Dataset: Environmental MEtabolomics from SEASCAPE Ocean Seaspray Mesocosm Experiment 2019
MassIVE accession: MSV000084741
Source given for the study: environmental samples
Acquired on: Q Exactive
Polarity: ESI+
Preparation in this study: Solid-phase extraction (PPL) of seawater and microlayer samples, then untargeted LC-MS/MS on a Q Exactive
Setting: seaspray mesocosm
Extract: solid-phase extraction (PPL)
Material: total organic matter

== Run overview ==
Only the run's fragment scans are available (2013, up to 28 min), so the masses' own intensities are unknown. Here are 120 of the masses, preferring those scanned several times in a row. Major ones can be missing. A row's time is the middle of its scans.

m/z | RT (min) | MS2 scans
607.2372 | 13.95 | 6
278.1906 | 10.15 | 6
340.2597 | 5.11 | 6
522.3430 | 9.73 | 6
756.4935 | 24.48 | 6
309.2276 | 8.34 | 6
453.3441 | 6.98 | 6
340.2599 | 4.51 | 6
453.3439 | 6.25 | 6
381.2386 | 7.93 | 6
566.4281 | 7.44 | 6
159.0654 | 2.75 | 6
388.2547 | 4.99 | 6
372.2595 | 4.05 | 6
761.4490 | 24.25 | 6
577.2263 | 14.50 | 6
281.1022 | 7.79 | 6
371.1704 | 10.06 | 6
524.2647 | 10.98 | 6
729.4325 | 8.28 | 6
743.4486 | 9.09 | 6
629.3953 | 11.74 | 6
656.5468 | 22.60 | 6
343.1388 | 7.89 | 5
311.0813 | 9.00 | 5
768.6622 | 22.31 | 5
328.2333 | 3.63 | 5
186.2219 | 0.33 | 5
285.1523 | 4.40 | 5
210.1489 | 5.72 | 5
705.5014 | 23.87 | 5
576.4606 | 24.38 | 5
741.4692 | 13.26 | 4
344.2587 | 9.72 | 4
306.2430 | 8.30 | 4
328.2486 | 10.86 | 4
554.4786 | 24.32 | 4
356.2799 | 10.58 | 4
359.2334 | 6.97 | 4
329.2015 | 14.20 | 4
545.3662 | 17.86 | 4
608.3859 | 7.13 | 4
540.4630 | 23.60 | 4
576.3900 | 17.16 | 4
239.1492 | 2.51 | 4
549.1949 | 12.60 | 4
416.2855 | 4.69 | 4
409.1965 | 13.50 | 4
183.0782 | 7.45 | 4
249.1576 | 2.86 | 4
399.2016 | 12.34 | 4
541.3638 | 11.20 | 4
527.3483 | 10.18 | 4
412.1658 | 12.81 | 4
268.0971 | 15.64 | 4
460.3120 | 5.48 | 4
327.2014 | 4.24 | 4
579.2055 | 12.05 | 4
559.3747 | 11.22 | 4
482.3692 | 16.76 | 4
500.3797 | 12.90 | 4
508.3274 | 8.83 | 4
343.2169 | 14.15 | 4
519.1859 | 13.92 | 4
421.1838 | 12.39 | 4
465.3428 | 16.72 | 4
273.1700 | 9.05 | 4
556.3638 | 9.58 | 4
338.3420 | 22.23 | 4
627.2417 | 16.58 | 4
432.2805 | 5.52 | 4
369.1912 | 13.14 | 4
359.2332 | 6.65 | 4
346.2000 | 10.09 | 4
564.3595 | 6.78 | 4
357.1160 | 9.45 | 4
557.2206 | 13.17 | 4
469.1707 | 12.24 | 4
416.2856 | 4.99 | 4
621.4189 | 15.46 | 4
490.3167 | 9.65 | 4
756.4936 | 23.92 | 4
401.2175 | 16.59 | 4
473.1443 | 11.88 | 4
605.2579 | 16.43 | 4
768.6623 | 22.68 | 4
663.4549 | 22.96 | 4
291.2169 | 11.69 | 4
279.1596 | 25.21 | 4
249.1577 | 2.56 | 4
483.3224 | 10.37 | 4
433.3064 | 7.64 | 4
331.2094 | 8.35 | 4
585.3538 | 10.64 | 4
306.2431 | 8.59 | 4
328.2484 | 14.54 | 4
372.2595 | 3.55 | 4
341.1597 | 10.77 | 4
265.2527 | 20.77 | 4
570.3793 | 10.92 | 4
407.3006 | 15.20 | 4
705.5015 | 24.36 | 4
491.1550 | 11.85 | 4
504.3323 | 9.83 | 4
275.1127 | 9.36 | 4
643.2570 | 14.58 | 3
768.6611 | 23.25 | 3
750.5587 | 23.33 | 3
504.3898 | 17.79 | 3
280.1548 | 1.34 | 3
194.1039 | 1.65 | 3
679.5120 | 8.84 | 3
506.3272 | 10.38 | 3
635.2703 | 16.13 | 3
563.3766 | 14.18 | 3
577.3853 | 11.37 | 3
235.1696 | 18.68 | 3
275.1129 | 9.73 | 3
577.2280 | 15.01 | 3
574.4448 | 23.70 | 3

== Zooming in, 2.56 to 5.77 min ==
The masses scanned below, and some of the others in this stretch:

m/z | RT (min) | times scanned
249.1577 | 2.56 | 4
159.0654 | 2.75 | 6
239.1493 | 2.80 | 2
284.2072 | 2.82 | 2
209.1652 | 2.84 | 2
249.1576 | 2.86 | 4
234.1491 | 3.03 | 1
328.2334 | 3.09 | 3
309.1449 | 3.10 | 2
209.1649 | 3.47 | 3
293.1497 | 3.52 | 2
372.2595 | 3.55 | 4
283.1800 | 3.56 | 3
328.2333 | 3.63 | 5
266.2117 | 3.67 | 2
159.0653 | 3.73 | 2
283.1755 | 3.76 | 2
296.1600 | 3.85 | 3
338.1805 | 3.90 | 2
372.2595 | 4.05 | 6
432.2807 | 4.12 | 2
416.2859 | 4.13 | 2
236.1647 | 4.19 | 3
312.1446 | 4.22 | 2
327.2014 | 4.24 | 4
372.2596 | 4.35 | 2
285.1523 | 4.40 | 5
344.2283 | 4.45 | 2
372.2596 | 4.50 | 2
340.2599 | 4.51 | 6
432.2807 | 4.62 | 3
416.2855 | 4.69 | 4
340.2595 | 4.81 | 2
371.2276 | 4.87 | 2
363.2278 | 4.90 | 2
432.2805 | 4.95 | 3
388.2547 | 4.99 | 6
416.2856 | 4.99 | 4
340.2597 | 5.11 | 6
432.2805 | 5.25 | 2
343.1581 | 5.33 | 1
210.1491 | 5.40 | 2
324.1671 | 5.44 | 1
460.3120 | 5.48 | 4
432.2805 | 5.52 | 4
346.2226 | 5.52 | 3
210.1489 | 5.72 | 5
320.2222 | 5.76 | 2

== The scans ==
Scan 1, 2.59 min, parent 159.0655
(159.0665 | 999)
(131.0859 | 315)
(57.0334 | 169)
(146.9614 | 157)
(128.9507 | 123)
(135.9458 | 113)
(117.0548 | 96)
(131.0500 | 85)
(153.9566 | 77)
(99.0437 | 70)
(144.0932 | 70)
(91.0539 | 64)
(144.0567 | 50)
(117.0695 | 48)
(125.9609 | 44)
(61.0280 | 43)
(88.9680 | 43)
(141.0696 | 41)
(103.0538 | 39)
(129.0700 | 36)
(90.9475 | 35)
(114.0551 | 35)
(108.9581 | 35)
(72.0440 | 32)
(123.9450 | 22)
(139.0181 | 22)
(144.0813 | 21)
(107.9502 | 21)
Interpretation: Ion C7H11O4+, likely [M+H]+ of C7H10O4; structure open.

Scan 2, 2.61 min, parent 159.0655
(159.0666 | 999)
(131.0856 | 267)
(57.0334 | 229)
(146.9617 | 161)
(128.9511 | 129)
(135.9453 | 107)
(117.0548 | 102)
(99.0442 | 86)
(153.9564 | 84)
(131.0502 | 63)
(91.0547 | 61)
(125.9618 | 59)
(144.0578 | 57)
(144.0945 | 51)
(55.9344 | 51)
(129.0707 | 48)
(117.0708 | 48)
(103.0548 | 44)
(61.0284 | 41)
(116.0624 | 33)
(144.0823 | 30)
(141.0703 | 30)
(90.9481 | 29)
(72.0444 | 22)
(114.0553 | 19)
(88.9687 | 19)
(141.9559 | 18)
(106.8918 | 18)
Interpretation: Assigned ions: 117.0548 C5H9O3+, 57.0334 C3H5O+. Ion C7H11O4+, likely [M+H]+ of C7H10O4; structure open.

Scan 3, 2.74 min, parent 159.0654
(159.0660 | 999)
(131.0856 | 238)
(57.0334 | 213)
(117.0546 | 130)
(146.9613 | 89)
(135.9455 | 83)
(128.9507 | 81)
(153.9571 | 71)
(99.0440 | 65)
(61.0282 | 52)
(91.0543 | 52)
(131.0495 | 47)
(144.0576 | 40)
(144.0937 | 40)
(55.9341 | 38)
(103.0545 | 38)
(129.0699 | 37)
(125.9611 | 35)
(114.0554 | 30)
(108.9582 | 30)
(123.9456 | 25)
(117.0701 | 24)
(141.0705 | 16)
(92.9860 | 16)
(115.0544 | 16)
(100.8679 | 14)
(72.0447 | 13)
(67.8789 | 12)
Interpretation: Ion C7H11O4+, likely [M+H]+ of C7H10O4; structure open.

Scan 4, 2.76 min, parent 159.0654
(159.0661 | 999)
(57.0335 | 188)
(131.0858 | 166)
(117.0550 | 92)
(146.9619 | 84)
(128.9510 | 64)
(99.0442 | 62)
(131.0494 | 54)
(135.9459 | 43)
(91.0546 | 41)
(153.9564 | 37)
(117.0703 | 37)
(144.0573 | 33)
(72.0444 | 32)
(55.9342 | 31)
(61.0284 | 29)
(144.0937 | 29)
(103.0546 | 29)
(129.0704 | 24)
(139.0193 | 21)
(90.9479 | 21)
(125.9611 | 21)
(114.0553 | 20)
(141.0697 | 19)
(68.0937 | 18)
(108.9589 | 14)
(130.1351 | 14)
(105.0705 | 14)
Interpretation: Ion C7H11O4+, likely [M+H]+ of C7H10O4; structure open.

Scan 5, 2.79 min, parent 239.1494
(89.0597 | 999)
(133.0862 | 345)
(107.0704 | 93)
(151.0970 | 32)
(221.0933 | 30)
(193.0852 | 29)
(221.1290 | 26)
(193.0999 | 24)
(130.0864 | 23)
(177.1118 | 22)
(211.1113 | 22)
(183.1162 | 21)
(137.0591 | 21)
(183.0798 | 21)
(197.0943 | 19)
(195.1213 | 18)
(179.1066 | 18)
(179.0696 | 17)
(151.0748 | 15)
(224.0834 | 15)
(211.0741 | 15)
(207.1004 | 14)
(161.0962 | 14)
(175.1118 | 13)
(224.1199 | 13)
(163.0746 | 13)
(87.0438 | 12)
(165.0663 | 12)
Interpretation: Likely pentaethylene glycol, OCCOCCOCCOCCOCCO (C10H22O6, [M+H]+).
Chance of each structure for C10H22O6 [M+H]+:
pentaethylene glycol, OCCOCCOCCOCCOCCO (0.88)
other (0.12)

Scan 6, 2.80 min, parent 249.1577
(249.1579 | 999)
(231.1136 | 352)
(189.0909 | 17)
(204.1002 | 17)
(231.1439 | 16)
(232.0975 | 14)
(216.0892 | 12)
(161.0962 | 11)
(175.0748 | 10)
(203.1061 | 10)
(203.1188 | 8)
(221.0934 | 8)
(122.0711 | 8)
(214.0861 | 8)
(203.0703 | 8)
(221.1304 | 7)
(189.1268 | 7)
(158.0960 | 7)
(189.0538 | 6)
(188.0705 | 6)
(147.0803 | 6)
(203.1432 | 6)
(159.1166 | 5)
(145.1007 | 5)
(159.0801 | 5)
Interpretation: The ion is C12H22N2NaO2+. This ion alone may not settle the call.

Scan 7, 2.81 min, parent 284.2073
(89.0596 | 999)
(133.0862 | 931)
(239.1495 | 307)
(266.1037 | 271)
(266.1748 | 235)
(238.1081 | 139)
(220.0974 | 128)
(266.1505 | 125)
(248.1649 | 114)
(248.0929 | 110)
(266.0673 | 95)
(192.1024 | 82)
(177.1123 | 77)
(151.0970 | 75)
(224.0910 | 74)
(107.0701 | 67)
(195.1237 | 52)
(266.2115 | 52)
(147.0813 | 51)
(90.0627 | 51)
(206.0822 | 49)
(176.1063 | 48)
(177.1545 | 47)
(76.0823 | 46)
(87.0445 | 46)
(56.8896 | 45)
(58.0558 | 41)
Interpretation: Assigned product ions: 133.0862 C6H13O3+, 89.0596 C4H9O2+. Ion C12H30NO6+, likely [M+NH4]+ of C12H26O6; structure open. Class: Organooxygen compounds.
Chance of each structure for C12H26O6 [M+NH4]+:
3,6,9,12,15-Pentaoxaheptadecan-1-ol, CCOCCOCCOCCOCCOCCO (0.41)
other (0.59)

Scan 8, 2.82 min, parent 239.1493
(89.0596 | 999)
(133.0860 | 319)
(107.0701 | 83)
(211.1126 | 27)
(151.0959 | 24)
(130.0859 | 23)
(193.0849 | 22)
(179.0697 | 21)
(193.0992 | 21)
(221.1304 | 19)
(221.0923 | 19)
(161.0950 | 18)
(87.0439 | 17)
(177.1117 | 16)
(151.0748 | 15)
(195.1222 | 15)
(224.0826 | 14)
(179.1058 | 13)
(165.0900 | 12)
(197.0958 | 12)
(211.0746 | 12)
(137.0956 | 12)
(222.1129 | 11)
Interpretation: Peaks explained: 133.0860 C6H13O3+, 89.0596 C4H9O2+. Likely pentaethylene glycol, OCCOCCOCCOCCOCCO (C10H22O6, [M+H]+). Class: Organooxygen compounds.
Chance of each structure for C10H22O6 [M+H]+:
pentaethylene glycol, OCCOCCOCCOCCOCCO (0.88)
other (0.12)

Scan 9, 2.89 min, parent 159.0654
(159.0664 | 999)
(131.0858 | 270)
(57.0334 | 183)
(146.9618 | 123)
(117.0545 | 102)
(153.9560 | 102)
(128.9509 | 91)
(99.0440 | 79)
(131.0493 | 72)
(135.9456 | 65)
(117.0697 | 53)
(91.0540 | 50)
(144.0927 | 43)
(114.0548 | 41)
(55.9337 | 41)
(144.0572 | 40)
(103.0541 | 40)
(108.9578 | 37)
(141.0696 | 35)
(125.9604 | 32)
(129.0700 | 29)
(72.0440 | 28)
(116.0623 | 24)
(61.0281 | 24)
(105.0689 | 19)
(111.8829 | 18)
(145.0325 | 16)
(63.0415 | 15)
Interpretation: Ion C7H11O4+, likely [M+H]+ of C7H10O4; structure open.

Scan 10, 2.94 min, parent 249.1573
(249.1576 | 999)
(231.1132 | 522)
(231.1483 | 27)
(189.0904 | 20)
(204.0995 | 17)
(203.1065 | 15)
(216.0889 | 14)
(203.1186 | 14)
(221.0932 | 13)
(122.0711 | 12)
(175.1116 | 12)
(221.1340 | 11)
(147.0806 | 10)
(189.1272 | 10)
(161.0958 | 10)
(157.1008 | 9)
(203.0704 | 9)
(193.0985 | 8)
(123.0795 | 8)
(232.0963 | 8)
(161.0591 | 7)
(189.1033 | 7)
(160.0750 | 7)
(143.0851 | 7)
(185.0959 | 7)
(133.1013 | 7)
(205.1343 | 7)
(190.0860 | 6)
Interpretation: The ion is C12H22N2NaO2+. This ion alone may not settle the call.

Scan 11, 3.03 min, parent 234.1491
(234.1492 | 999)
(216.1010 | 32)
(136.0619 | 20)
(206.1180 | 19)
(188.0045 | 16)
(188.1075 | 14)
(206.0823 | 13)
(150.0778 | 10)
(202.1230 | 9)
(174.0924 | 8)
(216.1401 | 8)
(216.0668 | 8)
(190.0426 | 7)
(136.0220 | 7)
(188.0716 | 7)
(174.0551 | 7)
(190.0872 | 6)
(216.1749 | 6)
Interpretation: The ion is C14H20NO2+. A better scan would help confirm this.

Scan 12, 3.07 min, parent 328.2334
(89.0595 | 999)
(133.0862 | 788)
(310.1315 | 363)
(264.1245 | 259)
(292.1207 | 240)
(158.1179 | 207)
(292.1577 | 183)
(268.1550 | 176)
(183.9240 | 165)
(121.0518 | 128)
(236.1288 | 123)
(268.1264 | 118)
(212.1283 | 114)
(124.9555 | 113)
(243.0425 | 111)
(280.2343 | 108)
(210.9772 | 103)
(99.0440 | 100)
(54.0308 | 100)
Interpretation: Best ion formula, uncertain: C14H34NO7+. A better scan would help confirm this.

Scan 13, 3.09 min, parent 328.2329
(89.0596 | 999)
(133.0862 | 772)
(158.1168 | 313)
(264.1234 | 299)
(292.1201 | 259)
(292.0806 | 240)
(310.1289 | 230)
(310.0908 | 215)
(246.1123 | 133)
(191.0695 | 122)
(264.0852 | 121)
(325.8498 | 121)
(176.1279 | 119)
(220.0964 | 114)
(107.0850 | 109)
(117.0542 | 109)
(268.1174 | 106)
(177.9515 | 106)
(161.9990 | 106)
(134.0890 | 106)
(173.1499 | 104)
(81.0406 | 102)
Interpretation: Best ion formula, uncertain: C14H34NO7+. A better scan would help confirm this.

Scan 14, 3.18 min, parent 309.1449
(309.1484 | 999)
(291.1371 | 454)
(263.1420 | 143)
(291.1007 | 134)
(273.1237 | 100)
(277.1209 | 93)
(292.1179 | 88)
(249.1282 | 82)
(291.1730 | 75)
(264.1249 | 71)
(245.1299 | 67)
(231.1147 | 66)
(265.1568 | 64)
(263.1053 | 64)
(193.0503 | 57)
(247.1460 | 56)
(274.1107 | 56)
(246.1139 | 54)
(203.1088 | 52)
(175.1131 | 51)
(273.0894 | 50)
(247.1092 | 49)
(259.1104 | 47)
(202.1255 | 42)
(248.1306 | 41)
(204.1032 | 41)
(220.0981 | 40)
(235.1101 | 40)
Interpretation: Losses from the precursor: NH3 to 292.1179, 2 H2O to 273.1237, CH2O2 + H2O to 245.1299.

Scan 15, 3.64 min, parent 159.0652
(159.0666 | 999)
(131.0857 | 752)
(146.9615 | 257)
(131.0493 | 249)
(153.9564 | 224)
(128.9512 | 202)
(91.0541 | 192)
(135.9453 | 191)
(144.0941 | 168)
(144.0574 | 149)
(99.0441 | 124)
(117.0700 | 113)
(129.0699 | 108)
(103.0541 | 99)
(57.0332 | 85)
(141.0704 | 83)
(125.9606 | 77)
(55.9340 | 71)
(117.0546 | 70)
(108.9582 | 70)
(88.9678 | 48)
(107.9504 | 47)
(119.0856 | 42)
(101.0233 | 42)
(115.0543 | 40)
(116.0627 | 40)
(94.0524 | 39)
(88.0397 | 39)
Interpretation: Assigned ions: 117.0546 C5H9O3+, 99.0441 C5H7O2+, 57.0332 C3H5O+. Ion C7H11O4+, likely [M+H]+ of C7H10O4; structure open.

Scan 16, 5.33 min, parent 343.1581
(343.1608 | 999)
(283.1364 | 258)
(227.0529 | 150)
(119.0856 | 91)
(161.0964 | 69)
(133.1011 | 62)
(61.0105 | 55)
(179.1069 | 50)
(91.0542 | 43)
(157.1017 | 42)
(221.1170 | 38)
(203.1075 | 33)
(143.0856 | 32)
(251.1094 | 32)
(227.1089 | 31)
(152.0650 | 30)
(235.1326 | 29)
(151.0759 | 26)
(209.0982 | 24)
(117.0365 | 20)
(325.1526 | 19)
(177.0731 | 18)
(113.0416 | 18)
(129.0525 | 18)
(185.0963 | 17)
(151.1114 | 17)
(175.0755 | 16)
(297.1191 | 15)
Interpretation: Tentative formulas, best first: C17H27O5S+, score 0.81. If C17H27O5S+: assigned product ions: 283.1364 C15H23O3S+, 227.0529 C14H11OS+. Losses from the precursor: C2H4O2 to 283.1364.

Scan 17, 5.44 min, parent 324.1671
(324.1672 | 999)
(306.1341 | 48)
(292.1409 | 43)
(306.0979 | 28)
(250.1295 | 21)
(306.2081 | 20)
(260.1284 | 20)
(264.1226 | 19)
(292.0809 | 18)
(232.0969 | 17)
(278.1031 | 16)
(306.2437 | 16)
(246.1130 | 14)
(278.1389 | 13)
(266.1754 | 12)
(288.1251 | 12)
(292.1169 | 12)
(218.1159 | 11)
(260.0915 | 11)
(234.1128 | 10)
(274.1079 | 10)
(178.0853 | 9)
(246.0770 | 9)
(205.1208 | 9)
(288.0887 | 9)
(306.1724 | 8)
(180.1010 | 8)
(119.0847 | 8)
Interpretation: Losses from the precursor: CH4O to 292.1409.

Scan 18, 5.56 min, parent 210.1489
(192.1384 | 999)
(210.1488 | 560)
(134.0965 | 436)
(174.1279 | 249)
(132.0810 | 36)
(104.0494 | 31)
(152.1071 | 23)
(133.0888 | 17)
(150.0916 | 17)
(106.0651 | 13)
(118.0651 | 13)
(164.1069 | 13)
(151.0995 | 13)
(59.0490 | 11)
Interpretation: Likely 1-[N-(2-hydroxypropyl)anilino]propan-2-ol, CC(O)CN(CC(C)O)c1ccccc1 (C12H19NO2, [M+H]+).
Chance of each structure for C12H19NO2 [M+H]+:
1-[N-(2-hydroxypropyl)anilino]propan-2-ol, CC(O)CN(CC(C)O)c1ccccc1 (0.71)
1-[2-(2-hydroxypropylamino)phenyl]propan-2-ol, CC(O)CNc1ccccc1CC(C)O (0.04)
other (0.25)

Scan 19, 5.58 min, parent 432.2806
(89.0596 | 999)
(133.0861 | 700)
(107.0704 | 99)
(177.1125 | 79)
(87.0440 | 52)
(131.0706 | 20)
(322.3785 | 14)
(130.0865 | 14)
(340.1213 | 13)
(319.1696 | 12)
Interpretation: Likely Nonaethylene glycol, OCCOCCOCCOCCOCCOCCOCCOCCOCCO (C18H38O10, [M+NH4]+). Class: Organooxygen compounds.
Chance of each structure for C18H38O10 [M+NH4]+:
Nonaethylene glycol, OCCOCCOCCOCCOCCOCCOCCOCCOCCO (0.86)
other (0.14)

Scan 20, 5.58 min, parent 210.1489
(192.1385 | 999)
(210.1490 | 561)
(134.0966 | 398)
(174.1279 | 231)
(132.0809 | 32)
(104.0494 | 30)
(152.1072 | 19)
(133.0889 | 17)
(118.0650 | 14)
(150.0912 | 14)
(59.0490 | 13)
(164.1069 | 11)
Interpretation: Likely 1-[N-(2-hydroxypropyl)anilino]propan-2-ol, CC(O)CN(CC(C)O)c1ccccc1 (C12H19NO2, [M+H]+). Class: Organonitrogen compounds.
Chance of each structure for C12H19NO2 [M+H]+:
1-[N-(2-hydroxypropyl)anilino]propan-2-ol, CC(O)CN(CC(C)O)c1ccccc1 (0.71)
1-[2-(2-hydroxypropylamino)phenyl]propan-2-ol, CC(O)CNc1ccccc1CC(C)O (0.04)
other (0.25)

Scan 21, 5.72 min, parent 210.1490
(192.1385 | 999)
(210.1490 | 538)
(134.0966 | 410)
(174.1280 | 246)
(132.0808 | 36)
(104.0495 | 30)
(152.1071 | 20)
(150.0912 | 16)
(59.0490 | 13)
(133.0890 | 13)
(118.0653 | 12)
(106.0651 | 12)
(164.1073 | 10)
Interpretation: Likely 1-[N-(2-hydroxypropyl)anilino]propan-2-ol, CC(O)CN(CC(C)O)c1ccccc1 (C12H19NO2, [M+H]+). Class: Organonitrogen compounds.
Chance of each structure for C12H19NO2 [M+H]+:
1-[N-(2-hydroxypropyl)anilino]propan-2-ol, CC(O)CN(CC(C)O)c1ccccc1 (0.71)
1-[2-(2-hydroxypropylamino)phenyl]propan-2-ol, CC(O)CNc1ccccc1CC(C)O (0.04)
other (0.25)

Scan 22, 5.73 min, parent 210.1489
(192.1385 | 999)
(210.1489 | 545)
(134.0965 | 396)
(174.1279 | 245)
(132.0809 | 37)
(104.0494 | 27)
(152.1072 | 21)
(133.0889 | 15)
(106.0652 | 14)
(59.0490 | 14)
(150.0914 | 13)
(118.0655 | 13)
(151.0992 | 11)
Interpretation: Likely 1-[N-(2-hydroxypropyl)anilino]propan-2-ol, CC(O)CN(CC(C)O)c1ccccc1 (C12H19NO2, [M+H]+). Class: Organonitrogen compounds.
Chance of each structure for C12H19NO2 [M+H]+:
1-[N-(2-hydroxypropyl)anilino]propan-2-ol, CC(O)CN(CC(C)O)c1ccccc1 (0.71)
1-[2-(2-hydroxypropylamino)phenyl]propan-2-ol, CC(O)CNc1ccccc1CC(C)O (0.04)
other (0.25)

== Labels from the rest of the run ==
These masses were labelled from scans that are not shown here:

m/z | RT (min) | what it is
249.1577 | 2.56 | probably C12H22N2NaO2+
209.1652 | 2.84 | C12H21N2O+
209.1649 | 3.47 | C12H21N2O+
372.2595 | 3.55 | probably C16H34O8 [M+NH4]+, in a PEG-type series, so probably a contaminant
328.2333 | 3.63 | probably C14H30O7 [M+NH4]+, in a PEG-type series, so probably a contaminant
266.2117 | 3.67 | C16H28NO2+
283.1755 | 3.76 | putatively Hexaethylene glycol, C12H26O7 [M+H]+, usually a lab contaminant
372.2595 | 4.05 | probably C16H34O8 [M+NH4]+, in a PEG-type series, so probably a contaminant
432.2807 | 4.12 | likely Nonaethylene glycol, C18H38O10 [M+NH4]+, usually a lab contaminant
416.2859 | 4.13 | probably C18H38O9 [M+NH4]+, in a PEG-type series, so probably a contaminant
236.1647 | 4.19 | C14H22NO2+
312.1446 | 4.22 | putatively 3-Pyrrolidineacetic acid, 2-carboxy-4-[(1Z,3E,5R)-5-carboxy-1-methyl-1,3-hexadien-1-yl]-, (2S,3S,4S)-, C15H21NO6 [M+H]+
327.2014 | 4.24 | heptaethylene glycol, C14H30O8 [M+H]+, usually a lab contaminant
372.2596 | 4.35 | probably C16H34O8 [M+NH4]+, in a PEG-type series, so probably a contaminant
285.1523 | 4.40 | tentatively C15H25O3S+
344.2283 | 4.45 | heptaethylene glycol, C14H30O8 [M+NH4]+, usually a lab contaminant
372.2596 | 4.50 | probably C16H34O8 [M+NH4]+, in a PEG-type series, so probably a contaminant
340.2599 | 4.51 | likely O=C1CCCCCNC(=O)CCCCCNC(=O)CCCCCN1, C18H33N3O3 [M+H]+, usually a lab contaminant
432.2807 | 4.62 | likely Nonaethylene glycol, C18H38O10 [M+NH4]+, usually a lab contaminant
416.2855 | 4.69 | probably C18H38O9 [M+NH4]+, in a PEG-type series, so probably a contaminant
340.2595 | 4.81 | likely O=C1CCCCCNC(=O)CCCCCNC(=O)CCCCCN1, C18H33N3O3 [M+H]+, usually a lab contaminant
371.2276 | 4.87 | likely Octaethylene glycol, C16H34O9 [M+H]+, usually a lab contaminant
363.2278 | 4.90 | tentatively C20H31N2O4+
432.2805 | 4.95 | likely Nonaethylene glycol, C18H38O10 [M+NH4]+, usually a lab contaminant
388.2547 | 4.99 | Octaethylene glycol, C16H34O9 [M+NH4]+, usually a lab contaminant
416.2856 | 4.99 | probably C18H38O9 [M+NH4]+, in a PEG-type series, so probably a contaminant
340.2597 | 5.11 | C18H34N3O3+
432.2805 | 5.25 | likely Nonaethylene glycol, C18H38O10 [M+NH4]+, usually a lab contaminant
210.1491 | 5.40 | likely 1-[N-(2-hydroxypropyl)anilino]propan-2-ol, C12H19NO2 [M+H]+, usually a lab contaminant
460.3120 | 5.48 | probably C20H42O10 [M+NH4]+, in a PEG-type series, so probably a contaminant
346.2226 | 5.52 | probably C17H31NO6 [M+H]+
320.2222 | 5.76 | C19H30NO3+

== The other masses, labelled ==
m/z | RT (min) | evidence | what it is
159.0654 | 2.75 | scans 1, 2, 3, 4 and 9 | probably C7H10O4 [M+H]+
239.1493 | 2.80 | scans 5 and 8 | likely pentaethylene glycol, C10H22O6 [M+H]+, usually a lab contaminant
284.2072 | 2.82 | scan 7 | probably C12H26O6 [M+NH4]+, in a PEG-type series, so probably a contaminant
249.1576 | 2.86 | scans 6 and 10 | probably C12H22N2NaO2+
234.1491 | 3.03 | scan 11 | probably C14H20NO2+
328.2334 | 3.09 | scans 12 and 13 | tentatively C14H34NO7+, in a PEG-type series, so probably a contaminant
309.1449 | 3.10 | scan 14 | no label
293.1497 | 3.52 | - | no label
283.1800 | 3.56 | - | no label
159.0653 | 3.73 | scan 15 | probably C7H10O4 [M+H]+
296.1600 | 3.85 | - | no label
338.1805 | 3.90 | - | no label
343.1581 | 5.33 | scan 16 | no label
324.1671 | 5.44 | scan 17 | no label
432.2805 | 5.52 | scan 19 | likely Nonaethylene glycol, C18H38O10 [M+NH4]+, usually a lab contaminant
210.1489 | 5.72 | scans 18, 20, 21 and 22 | likely 1-[N-(2-hydroxypropyl)anilino]propan-2-ol, C12H19NO2 [M+H]+, usually a lab contaminant